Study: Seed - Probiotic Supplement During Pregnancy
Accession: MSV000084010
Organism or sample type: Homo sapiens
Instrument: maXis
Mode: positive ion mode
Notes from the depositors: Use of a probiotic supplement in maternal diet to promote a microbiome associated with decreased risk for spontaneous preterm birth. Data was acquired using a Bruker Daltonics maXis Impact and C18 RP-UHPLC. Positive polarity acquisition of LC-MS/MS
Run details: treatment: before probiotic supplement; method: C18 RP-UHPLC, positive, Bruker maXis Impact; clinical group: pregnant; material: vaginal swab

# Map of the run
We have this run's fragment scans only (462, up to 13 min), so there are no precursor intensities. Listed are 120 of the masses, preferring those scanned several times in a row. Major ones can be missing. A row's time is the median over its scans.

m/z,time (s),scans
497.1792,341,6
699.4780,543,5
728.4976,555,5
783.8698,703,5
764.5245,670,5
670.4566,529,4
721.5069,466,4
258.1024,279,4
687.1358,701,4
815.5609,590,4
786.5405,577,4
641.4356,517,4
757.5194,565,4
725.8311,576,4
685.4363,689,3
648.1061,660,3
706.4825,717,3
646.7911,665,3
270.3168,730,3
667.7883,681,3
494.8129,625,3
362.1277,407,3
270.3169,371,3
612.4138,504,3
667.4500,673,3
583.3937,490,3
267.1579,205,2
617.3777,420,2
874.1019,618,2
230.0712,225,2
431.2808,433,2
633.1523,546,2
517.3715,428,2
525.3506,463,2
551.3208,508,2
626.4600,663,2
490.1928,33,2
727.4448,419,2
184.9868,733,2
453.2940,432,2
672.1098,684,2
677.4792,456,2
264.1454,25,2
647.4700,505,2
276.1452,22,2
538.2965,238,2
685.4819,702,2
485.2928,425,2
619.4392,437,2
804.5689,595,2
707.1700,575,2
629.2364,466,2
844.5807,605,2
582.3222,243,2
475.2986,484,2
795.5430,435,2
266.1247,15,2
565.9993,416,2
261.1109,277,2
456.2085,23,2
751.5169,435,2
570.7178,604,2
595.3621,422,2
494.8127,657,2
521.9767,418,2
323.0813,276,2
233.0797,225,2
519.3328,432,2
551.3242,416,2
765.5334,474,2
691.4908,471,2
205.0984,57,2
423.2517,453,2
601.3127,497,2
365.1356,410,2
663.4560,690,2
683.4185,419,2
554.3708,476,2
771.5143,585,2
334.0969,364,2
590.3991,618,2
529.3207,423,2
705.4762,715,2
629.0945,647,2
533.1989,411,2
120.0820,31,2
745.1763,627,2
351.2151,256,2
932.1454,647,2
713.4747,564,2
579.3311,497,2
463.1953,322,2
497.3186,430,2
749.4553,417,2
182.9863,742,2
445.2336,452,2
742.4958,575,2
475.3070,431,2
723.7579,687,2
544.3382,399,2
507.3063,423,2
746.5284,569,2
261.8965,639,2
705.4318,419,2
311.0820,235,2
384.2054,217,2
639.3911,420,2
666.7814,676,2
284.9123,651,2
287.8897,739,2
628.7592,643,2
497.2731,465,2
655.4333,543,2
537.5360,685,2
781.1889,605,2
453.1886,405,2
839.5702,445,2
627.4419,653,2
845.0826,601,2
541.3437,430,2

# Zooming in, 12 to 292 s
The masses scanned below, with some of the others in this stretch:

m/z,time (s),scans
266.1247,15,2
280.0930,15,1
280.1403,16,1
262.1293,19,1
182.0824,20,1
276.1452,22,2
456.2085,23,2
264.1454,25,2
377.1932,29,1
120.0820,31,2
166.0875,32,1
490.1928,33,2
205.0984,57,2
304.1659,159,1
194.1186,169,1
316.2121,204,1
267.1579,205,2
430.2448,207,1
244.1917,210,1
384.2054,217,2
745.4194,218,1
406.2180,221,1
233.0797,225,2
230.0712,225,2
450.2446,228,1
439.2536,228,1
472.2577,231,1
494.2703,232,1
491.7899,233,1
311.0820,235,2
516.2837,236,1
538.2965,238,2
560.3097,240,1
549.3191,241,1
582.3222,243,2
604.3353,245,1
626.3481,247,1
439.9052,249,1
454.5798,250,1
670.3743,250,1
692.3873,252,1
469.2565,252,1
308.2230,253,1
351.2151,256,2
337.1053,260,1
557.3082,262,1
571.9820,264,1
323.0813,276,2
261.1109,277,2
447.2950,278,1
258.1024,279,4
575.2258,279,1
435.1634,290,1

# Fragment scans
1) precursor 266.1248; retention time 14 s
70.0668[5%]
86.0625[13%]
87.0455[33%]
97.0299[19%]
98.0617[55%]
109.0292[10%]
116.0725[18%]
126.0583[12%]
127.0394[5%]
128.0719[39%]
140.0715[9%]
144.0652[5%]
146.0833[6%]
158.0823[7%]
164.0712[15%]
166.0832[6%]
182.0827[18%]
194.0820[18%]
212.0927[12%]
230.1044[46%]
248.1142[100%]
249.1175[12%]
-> Ion formula C10H20NO7+; adduct and structure open. Class: Carboxylic acids and derivatives.
Peak assignments: 70.0668 = C4H8N+ loss of C6H12O7 | 87.0455 = C4H7O2+ loss of C6H13NO5 | 97.0299 = C5H5O2+ | 98.0617 = C5H8NO+ loss of C5H12O6 | 109.0292 = C6H5O2+ | 116.0725 = C5H10NO2+ loss of C5H10O5 | 127.0394 = C6H7O3+ | 128.0719 = C6H10NO2+ loss of C4H10O5 | 140.0715 = C7H10NO2+ | 144.0652 = C6H10NO3+ loss of C4H10O4 | 146.0833 = C6H12NO3+ loss of C4H8O4 | 158.0823 = C7H12NO3+ loss of C3H8O4 | 164.0712 = C9H10NO2+ | 182.0827 = C9H12NO3+ | 194.0820 = C10H12NO3+ | 212.0927 = C10H14NO4+ loss of 3 H2O | 230.1044 = C10H16NO5+ loss of 2 H2O | 248.1142 = C10H18NO6+ loss of H2O

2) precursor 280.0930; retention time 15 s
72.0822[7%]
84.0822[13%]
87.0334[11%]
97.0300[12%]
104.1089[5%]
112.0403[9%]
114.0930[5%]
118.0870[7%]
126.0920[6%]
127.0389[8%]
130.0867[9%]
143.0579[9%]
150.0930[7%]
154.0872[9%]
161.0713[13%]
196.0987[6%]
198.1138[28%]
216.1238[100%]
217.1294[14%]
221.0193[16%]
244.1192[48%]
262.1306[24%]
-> Ion formula C8H20NNaO6P+; adduct and structure open. This scan alone may not settle the call. Some main peaks are unassigned, so the spectrum may be mixed.

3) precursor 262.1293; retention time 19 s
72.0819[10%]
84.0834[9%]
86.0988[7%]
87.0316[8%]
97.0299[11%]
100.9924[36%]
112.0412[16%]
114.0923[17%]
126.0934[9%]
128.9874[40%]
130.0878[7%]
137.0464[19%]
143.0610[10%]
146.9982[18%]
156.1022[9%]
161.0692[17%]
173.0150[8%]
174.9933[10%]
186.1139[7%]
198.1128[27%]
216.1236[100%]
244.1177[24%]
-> Ion C11H20NO6+, likely [M+H]+ of C11H19NO6; structure open. Class: Carboxylic acids and derivatives.
Peak assignments: 72.0819 = C4H10N+ loss of C7H10O6 | 97.0299 = C5H5O2+ loss of C6H15NO4 | 112.0412 = C5H6NO2+ loss of C6H14O4 | 114.0923 = C6H12NO+ loss of C5H8O5 | 126.0934 = C7H12NO+ loss of C4H8O5 | 130.0878 = C6H12NO2+ loss of C5H8O4 | 137.0464 = C4H9O5+ loss of C7H11NO | 156.1022 = C8H14NO2+ loss of C3H6O4 | 186.1139 = C9H16NO3+ loss of C2H4O3 | 198.1128 = C10H16NO3+ loss of CH2O2 + H2O | 216.1236 = C10H18NO4+ loss of CH2O2 | 244.1177 = C11H18NO5+ loss of H2O

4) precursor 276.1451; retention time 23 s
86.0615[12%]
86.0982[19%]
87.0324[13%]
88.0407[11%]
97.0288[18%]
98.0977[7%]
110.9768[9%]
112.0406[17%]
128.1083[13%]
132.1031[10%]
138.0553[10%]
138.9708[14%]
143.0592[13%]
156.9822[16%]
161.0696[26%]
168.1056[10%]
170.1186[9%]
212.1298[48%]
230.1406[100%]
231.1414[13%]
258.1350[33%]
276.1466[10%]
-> Ion formula C12H22NO6+; adduct and structure open. Class: Carboxylic acids and derivatives.
Possible structures for C12H23NO7 [M+H-H2O]+ (probability): CC(C)CC(NCC(=O)C(O)C(O)C(O)CO)C(=O)O (18%) | CC(C)CC(NC(C=O)C(O)C(O)C(O)CO)C(=O)O (16%) | something else (66%)
Peak assignments: 86.0615 = C4H8NO+ loss of C8H14O5 | 86.0982 = C5H12N+ loss of C7H10O6 | 88.0407 = C3H6NO2+ loss of C9H16O4 | 97.0288 = C5H5O2+ loss of C7H17NO4 | 98.0977 = C6H12N+ loss of C6H10O6 | 112.0406 = C5H6NO2+ loss of C7H16O4 | 128.1083 = C7H14NO+ loss of C5H8O5 | 132.1031 = C6H14NO2+ loss of C6H8O4 | 138.0553 = C7H8NO2+ | 170.1186 = C9H16NO2+ loss of C3H6O4 | 212.1298 = C11H18NO3+ loss of CH2O2 + H2O | 230.1406 = C11H20NO4+ loss of CH2O2 | 258.1350 = C12H20NO5+ loss of H2O | 276.1466 = C12H22NO6+ (precursor)

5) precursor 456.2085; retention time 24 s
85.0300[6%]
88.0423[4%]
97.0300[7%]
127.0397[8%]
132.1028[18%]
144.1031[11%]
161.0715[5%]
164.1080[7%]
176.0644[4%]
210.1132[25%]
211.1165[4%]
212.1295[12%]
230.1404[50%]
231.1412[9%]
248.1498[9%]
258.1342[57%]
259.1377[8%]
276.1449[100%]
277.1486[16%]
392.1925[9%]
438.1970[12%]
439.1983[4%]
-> Ion C18H34NO12+, likely [M+H]+ of C18H33NO12; structure open.
Possible structures for C18H33NO12 [M+H]+ (probability): CC(C)CC(NCC1(O)OCC(O)C(OC2OC(CO)C(O)C(O)C2O)C1O)C(=O)O (23%) | CC(C)CC(NCC1(O)OC(CO)C(OC2OC(CO)C(O)C(O)C2O)C1O)C(=O)O (13%) | something else (64%)
Peak assignments: 85.0300 = C4H5O2+ | 97.0300 = C5H5O2+ | 127.0397 = C6H7O3+ | 132.1028 = C6H14NO2+ | 144.1031 = C7H14NO2+ | 164.1080 = C10H14NO+ | 210.1132 = C11H16NO3+ | 212.1295 = C11H18NO3+ | 230.1404 = C11H20NO4+ | 248.1498 = C11H22NO5+ | 258.1342 = C12H20NO5+ loss of C6H14O7 | 276.1449 = C12H22NO6+ loss of C6H12O6 | 392.1925 = C17H30NO9+ loss of CH2O2 + H2O | 438.1970 = C18H32NO11+ loss of H2O

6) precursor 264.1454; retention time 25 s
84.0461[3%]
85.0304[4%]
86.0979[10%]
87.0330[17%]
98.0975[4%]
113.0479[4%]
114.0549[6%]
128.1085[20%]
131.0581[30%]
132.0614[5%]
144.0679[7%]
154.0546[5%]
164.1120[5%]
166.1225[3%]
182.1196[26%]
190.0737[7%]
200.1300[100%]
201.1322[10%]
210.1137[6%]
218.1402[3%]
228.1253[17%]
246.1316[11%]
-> Ion C11H22NO6+, likely [M+H]+ of C11H21NO6; structure open. Class: Carboxylic acids and derivatives.
Possible structures for C11H21NO6 [M+H]+ (probability): CC(C)CC(NCC(=O)C(O)C(O)CO)C(=O)O (19%) | CC(C)CC(NCC1(O)OCC(O)C1O)C(=O)O (in silico) (16%) | something else (65%)
Peak assignments: 86.0979 = C5H12N+ loss of C6H10O6 | 98.0975 = C6H12N+ loss of C5H10O6 | 114.0549 = C5H8NO2+ loss of C6H14O4 | 128.1085 = C7H14NO+ loss of C4H8O5 | 182.1196 = C10H16NO2+ | 200.1300 = C10H18NO3+ loss of CH2O2 + H2O | 210.1137 = C11H16NO3+ loss of 3 H2O | 228.1253 = C11H18NO4+ loss of 2 H2O | 246.1316 = C11H20NO5+ loss of H2O

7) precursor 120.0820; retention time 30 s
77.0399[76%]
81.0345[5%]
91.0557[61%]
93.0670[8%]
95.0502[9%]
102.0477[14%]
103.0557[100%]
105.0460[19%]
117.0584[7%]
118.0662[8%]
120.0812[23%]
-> Ion formula C8H10N+; adduct and structure open.
Peak assignments: 77.0399 = C6H5+ loss of C2H5N | 91.0557 = C7H7+ loss of CH3N | 103.0557 = C8H7+ loss of NH3 | 120.0812 = C8H10N+ (precursor)

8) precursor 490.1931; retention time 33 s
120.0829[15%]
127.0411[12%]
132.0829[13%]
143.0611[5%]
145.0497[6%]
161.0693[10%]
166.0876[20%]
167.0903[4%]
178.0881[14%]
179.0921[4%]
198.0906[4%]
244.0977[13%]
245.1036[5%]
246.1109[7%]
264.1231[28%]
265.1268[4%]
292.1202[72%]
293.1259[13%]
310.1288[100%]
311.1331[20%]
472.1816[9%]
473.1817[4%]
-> Ion C21H32NO12+, likely [M+H]+ of C21H31NO12; structure open. Class: Carboxylic acids and derivatives.
Possible structures for C21H31NO12 [M+H]+ (probability): O=C(O)C(Cc1ccccc1)NCC1(O)OCC(O)C(OC2OC(CO)C(O)C(O)C2O)C1O (24%) | O=C(O)C(Cc1ccccc1)NCC1(O)OC(CO)C(OC2OC(CO)C(O)C(O)C2O)C1O (in silico) (6%) | something else (70%)
Peak assignments: 132.0829 = C9H10N+ | 145.0497 = C6H9O4+ | 166.0876 = C9H12NO2+ | 178.0881 = C10H12NO2+ | 244.0977 = C14H14NO3+ | 246.1109 = C14H16NO3+ | 264.1231 = C14H18NO4+ | 292.1202 = C15H18NO5+ loss of C6H14O7 | 310.1288 = C15H20NO6+ loss of C6H12O6 | 472.1816 = C21H30NO11+ loss of H2O

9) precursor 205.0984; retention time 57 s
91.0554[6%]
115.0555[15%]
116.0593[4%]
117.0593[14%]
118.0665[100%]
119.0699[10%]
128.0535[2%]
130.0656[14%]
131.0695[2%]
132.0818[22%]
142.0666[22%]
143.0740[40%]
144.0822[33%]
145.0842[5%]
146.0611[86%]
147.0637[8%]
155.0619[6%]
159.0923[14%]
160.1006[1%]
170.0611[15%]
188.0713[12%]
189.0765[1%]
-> Putatively Tryptophan (C11H12N2O2, [M+H]+): NC(Cc1c[nH]c2ccccc12)C(=O)O No standard was run, so an isomer is possible. Compound class: Indoles and derivatives.
Peak assignments: 91.0554 = C7H7+ loss of C4H6N2O2 | 115.0555 = C9H7+ loss of C2H6N2O2 | 118.0665 = C8H8N+ (*c1c[nH]c2ccccc12) | 130.0656 = C9H8N+ indolylmethyl (quinolinium) | 132.0818 = C9H10N+ (*Cc1c[nH]c2ccccc12) | 142.0666 = C10H8N+ loss of CH5NO2 | 144.0822 = C10H10N+ loss of CH3NO2 | 146.0611 = C9H8NO+ loss of C2H5NO | 159.0923 = C10H11N2+ tryptophan immonium | 170.0611 = C11H8NO+ loss of H2O + NH3 | 188.0713 = C11H10NO2+ loss of NH3

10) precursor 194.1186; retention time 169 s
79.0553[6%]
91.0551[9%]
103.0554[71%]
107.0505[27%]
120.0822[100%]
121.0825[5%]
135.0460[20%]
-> Tentatively Ethyl L-phenylalanate, CCOC(=O)C(N)Cc1ccccc1 (C11H15NO2, [M+H]+). Class: Carboxylic acids and derivatives.
Possible structures for C11H15NO2 [M+H]+ (probability): Ethyl L-phenylalanate, CCOC(=O)C(N)Cc1ccccc1 (63%) | something else (37%)
Peak assignments: 79.0553 = C6H7+ loss of C5H9NO2 | 91.0551 = C7H7+ loss of C4H9NO2 | 103.0554 = C8H7+ loss of C3H9NO2 | 107.0505 = C7H7O+ loss of C4H9NO | 120.0822 = C8H10N+ loss of C3H6O2 | 135.0460 = C8H7O2+ loss of C3H9N

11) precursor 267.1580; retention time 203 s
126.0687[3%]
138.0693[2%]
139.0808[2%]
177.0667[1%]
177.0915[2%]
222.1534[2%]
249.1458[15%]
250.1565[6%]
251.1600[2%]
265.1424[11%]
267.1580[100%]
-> Tentatively Brassylic acid, O=C(O)CCCCCCCCCCCC(=O)O or a related isomer (C13H24O4, [M+Na]+). This scan alone may not settle the call.
Possible structures for C13H24O4 [M+Na]+ (probability): Brassylic acid, O=C(O)CCCCCCCCCCCC(=O)O (36%) | 7-Megastigmene-3,5,6,9-tetraol, CC(O)C=CC1(O)C(C)(C)CC(O)CC1(C)O (3%) | something else (61%)
Peak assignments: 249.1458 = C13H22NaO3+ loss of H2O | 267.1580 = C13H24NaO4+ (precursor)

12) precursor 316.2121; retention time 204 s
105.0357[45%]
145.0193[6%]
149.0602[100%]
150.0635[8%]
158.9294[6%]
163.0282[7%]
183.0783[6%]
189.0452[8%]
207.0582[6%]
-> Ion formula C16H30NO5+; adduct and structure open. This scan alone may not settle the call.
Peak assignments: 149.0602 = C9H9O2+

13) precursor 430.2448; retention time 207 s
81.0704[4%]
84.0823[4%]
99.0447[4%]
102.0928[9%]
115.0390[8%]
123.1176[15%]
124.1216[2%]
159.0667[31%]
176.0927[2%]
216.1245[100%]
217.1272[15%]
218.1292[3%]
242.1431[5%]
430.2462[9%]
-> [M+H]+ of C21H35NO8, probably COC(=O)CCC(=O)OCCN1C(C)(C)CC(OC(=O)CCC(=O)OC)CC1(C)C. Class: Carboxylic acids and derivatives.
Possible structures for C21H35NO8 [M+H]+ (probability): COC(=O)CCC(=O)OCCN1C(C)(C)CC(OC(=O)CCC(=O)OC)CC1(C)C (78%) | something else (22%)
Peak assignments: 84.0823 = C5H10N+ tetrahydropyridinium (piperidine type) | 99.0447 = C5H7O2+ | 102.0928 = C5H12NO+ | 115.0390 = C5H7O3+ (*C(=O)CCC(=O)OC) | 123.1176 = C9H15+ | 159.0667 = C7H11O4+ (*CCOC(=O)CCC(=O)OC) | 216.1245 = C10H18NO4+ | 430.2462 = C21H36NO8+ (precursor)

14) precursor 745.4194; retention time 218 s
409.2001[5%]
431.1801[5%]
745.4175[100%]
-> Tentatively HO-PEG16-OH, OCCOCCOCCOCCOCCOCCOCCOCCOCCOCCOCCOCCOCCOCCOCCOCCO (C32H66O17, [M+Na]+). Class: Organooxygen compounds. This ion alone may not settle the call.
Peak assignments: 431.1801 = C16H31O13+ | 745.4175 = C32H66NaO17+ (precursor)

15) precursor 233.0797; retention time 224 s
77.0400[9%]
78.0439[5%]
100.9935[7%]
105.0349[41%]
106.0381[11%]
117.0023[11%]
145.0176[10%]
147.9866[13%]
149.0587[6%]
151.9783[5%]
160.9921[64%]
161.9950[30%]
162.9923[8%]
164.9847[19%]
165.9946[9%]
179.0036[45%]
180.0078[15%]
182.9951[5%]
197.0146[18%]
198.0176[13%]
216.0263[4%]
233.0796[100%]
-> Ion formula C11H14NaO4+; adduct and structure open. Some main peaks are unassigned, so the spectrum may be mixed.

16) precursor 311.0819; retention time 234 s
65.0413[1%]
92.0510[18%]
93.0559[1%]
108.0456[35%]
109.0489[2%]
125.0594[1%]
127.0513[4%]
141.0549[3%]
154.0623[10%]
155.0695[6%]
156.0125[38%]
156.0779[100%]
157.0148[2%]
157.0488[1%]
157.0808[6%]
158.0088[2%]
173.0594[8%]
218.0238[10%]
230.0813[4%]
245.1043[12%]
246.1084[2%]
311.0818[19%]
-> [M+H]+ of C12H14N4O4S, probably Sulfadimethoxine, COc1cc(NS(=O)(=O)c2ccc(N)cc2)nc(OC)n1. Class: Benzene and substituted derivatives.
Possible structures for C12H14N4O4S [M+H]+ (probability): Sulfadimethoxine, COc1cc(NS(=O)(=O)c2ccc(N)cc2)nc(OC)n1 (79%) | sulphamoprine, COc1cc(OC)nc(NS(=O)(=O)c2ccc(N)cc2)n1 (9%) | Sulfadoxine, COc1ncnc(NS(=O)(=O)c2ccc(N)cc2)c1OC (5%) | something else (7%)
Peak assignments: 92.0510 = C6H6N+ (*c1ccc(N)cc1) | 108.0456 = C6H6NO+ | 154.0623 = C6H8N3O2+ (*Nc1cc(OC)nc(OC)n1) | 155.0695 = C8H11O3+ loss of C4H4N4OS | 156.0125 = C6H6NO2S+ (*S(=O)(=O)c1ccc(N)cc1) | 156.0779 = C6H10N3O2+ (*Nc1cc(OC)nc(OC)n1) | 218.0238 = C6H8N3O4S+ (*S(=O)(=O)Nc1cc(OC)nc(OC)n1) | 245.1043 = C12H13N4O2+ loss of H2O2S | 311.0818 = C12H15N4O4S+ (precursor)

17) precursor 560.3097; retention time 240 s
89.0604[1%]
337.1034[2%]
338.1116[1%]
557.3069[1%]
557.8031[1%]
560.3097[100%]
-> Ion formula probably C27H46NO11+. This scan alone may not settle the call.
Peak assignments: 89.0604 = C4H9O2+ | 338.1116 = C12H20NO10+ | 560.3097 = C27H46NO11+ (precursor)

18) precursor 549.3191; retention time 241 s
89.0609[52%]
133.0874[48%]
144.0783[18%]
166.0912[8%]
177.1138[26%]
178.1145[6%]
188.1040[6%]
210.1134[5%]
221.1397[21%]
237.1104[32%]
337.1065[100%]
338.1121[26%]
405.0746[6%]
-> Ion formula probably C23H49O14+. This scan alone may not settle the call.
Possible structures for C23H48O14 [M+H]+ (probability): OCCOCCOCCOCCOCCOC(CO)(CO)OCCOCCOCCOCCOCCO (11%) | something else (89%)
Peak assignments: 89.0609 = C4H9O2+ | 133.0874 = C6H13O3+ | 177.1138 = C8H17O4+ | 221.1397 = C10H21O5+ | 237.1104 = C13H17O4+

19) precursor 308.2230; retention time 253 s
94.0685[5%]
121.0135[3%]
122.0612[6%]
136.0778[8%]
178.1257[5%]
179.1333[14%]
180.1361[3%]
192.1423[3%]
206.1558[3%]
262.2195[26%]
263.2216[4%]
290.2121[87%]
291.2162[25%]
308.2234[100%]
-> Ion C18H30NO3+, likely [M+H]+ of C18H29NO3; structure open. This scan alone may not settle the call.
Peak assignments: 122.0612 = C7H8NO+ loss of C11H22O2 | 262.2195 = C17H28NO+ loss of CH2O2 | 290.2121 = C18H28NO2+ loss of H2O | 308.2234 = C18H30NO3+ (precursor)

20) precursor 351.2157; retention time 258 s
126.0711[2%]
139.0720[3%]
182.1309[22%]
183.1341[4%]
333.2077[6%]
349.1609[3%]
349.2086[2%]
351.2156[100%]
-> Ion C18H32NaO5+, likely [M+Na]+ of C18H32O5; structure open. This scan alone may not settle the call.
Peak assignments: 139.0720 = C6H12NaO2+ | 333.2077 = C18H30NaO4+ loss of H2O

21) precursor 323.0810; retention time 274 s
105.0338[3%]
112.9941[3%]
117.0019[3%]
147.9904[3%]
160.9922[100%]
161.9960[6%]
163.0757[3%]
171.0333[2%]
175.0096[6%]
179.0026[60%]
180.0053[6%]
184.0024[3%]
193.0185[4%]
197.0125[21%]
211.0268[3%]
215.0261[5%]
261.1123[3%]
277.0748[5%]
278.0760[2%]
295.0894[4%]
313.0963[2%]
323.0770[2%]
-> Reads as metal adduct ion.

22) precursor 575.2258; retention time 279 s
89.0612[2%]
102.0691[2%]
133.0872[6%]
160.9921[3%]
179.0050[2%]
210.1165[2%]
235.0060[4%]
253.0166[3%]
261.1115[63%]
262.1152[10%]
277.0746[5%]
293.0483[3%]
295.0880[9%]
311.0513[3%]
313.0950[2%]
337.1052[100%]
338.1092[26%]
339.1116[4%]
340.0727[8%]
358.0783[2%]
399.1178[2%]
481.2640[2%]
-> Ion formula probably C31H36NaO9+.

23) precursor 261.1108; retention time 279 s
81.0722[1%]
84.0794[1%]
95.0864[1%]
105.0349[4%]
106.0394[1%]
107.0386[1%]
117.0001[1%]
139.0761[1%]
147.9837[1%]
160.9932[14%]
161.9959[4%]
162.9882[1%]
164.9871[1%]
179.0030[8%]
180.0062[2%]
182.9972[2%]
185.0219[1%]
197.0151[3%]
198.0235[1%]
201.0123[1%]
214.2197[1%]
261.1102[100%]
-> Ion formula C13H18NaO4+; adduct and structure open. This ion alone may not settle the call.

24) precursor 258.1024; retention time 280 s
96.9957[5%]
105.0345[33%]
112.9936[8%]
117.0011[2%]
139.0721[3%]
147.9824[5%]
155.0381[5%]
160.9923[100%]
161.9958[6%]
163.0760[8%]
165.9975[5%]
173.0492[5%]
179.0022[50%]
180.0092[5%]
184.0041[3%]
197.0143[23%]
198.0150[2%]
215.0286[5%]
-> Reads as metal adduct ion.

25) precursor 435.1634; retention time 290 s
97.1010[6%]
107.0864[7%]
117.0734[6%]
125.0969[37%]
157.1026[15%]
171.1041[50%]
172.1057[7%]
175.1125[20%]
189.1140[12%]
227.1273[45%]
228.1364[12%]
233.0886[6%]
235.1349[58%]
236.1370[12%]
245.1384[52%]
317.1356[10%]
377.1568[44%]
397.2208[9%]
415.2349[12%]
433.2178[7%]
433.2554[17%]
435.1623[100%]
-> Ion formula probably C20H28NaO9+. This scan alone may not settle the call.
Peak assignments: 97.1010 = C7H13+ | 107.0864 = C8H11+ | 125.0969 = C8H13O+ | 157.1026 = C12H13+ | 175.1125 = C12H15O+ | 189.1140 = C9H17O4+ | 235.1349 = C14H19O3+ | 435.1623 = C20H28NaO9+ (precursor)

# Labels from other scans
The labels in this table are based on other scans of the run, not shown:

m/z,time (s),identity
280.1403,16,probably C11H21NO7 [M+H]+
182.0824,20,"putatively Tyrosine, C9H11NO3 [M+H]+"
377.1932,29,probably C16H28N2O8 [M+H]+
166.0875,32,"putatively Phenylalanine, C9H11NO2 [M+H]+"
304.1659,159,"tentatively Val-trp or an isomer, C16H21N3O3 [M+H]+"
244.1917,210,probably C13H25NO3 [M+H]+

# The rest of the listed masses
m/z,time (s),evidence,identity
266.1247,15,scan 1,C10H20NO7+
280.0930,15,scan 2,probably C8H20NNaO6P+ (the spectrum may be mixed)
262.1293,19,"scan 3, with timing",probably [M+H-H2O]+ of the molecule that gives 280.1403 (C11H21NO7)
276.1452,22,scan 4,C12H22NO6+
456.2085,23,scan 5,probably C18H33NO12 [M+H]+
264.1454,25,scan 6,probably C11H21NO6 [M+H]+
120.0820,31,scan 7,C8H10N+
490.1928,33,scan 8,probably C21H31NO12 [M+H]+
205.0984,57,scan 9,"putatively Tryptophan, C11H12N2O2 [M+H]+"
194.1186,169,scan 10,"tentatively Ethyl L-phenylalanate, C11H15NO2 [M+H]+"
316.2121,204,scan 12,probably C16H30NO5+
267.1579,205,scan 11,"tentatively Brassylic acid or an isomer, C13H24O4 [M+Na]+, usually a lab contaminant"
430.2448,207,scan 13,"likely COC(=O)CCC(=O)OCCN1C(C)(C)CC(OC(=O)CCC(=O)OC)CC1(C)C, C21H35NO8 [M+H]+, usually a lab contaminant"
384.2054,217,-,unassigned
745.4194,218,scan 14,"tentatively HO-PEG16-OH, C32H66O17 [M+Na]+, usually a lab contaminant"
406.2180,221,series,"probably a PEG-type polymer or detergent, one of a series with steps of C2H4O"
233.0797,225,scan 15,probably C11H14NaO4+ (the spectrum may be mixed)
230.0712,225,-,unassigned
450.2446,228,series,"probably a PEG-type polymer or detergent, one of a series with steps of C2H4O"
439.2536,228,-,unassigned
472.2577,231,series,"probably a PEG-type polymer or detergent, one of a series with steps of C2H4O"
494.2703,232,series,"probably a PEG-type polymer or detergent, one of a series with steps of C2H4O"
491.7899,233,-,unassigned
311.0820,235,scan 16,"likely Sulfadimethoxine, C12H14N4O4S [M+H]+, often an added standard"
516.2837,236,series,"probably a PEG-type polymer or detergent, one of a series with steps of C2H4O"
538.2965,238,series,"probably a PEG-type polymer or detergent, one of a series with steps of C2H4O"
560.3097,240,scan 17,"tentatively C27H46NO11+, in a PEG-type series, so probably a contaminant"
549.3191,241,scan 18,tentatively C23H49O14+
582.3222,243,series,"probably a PEG-type polymer or detergent, one of a series with steps of C2H4O"
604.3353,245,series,"probably a PEG-type polymer or detergent, one of a series with steps of C2H4O"
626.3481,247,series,"probably a PEG-type polymer or detergent, one of a series with steps of C2H4O"
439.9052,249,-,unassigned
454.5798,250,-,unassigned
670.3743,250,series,"probably a PEG-type polymer or detergent, one of a series with steps of C2H4O"
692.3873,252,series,"probably a PEG-type polymer or detergent, one of a series with steps of C2H4O"
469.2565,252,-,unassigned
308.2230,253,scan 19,probably C18H29NO3 [M+H]+
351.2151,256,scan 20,probably C18H32O5 [M+Na]+
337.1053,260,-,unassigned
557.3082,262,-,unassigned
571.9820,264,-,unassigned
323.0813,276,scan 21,probably a metal adduct ion
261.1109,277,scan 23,probably C13H18NaO4+
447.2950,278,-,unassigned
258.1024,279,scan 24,probably a metal adduct ion
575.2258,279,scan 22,tentatively C31H36NaO9+
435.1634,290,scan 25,tentatively C20H28NaO9+

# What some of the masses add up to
- At 16 s, 2 masses probably come from one molecule, C11H21NO7: 280.1403 [M+H]+ and 262.1293 [M+H-H2O]+.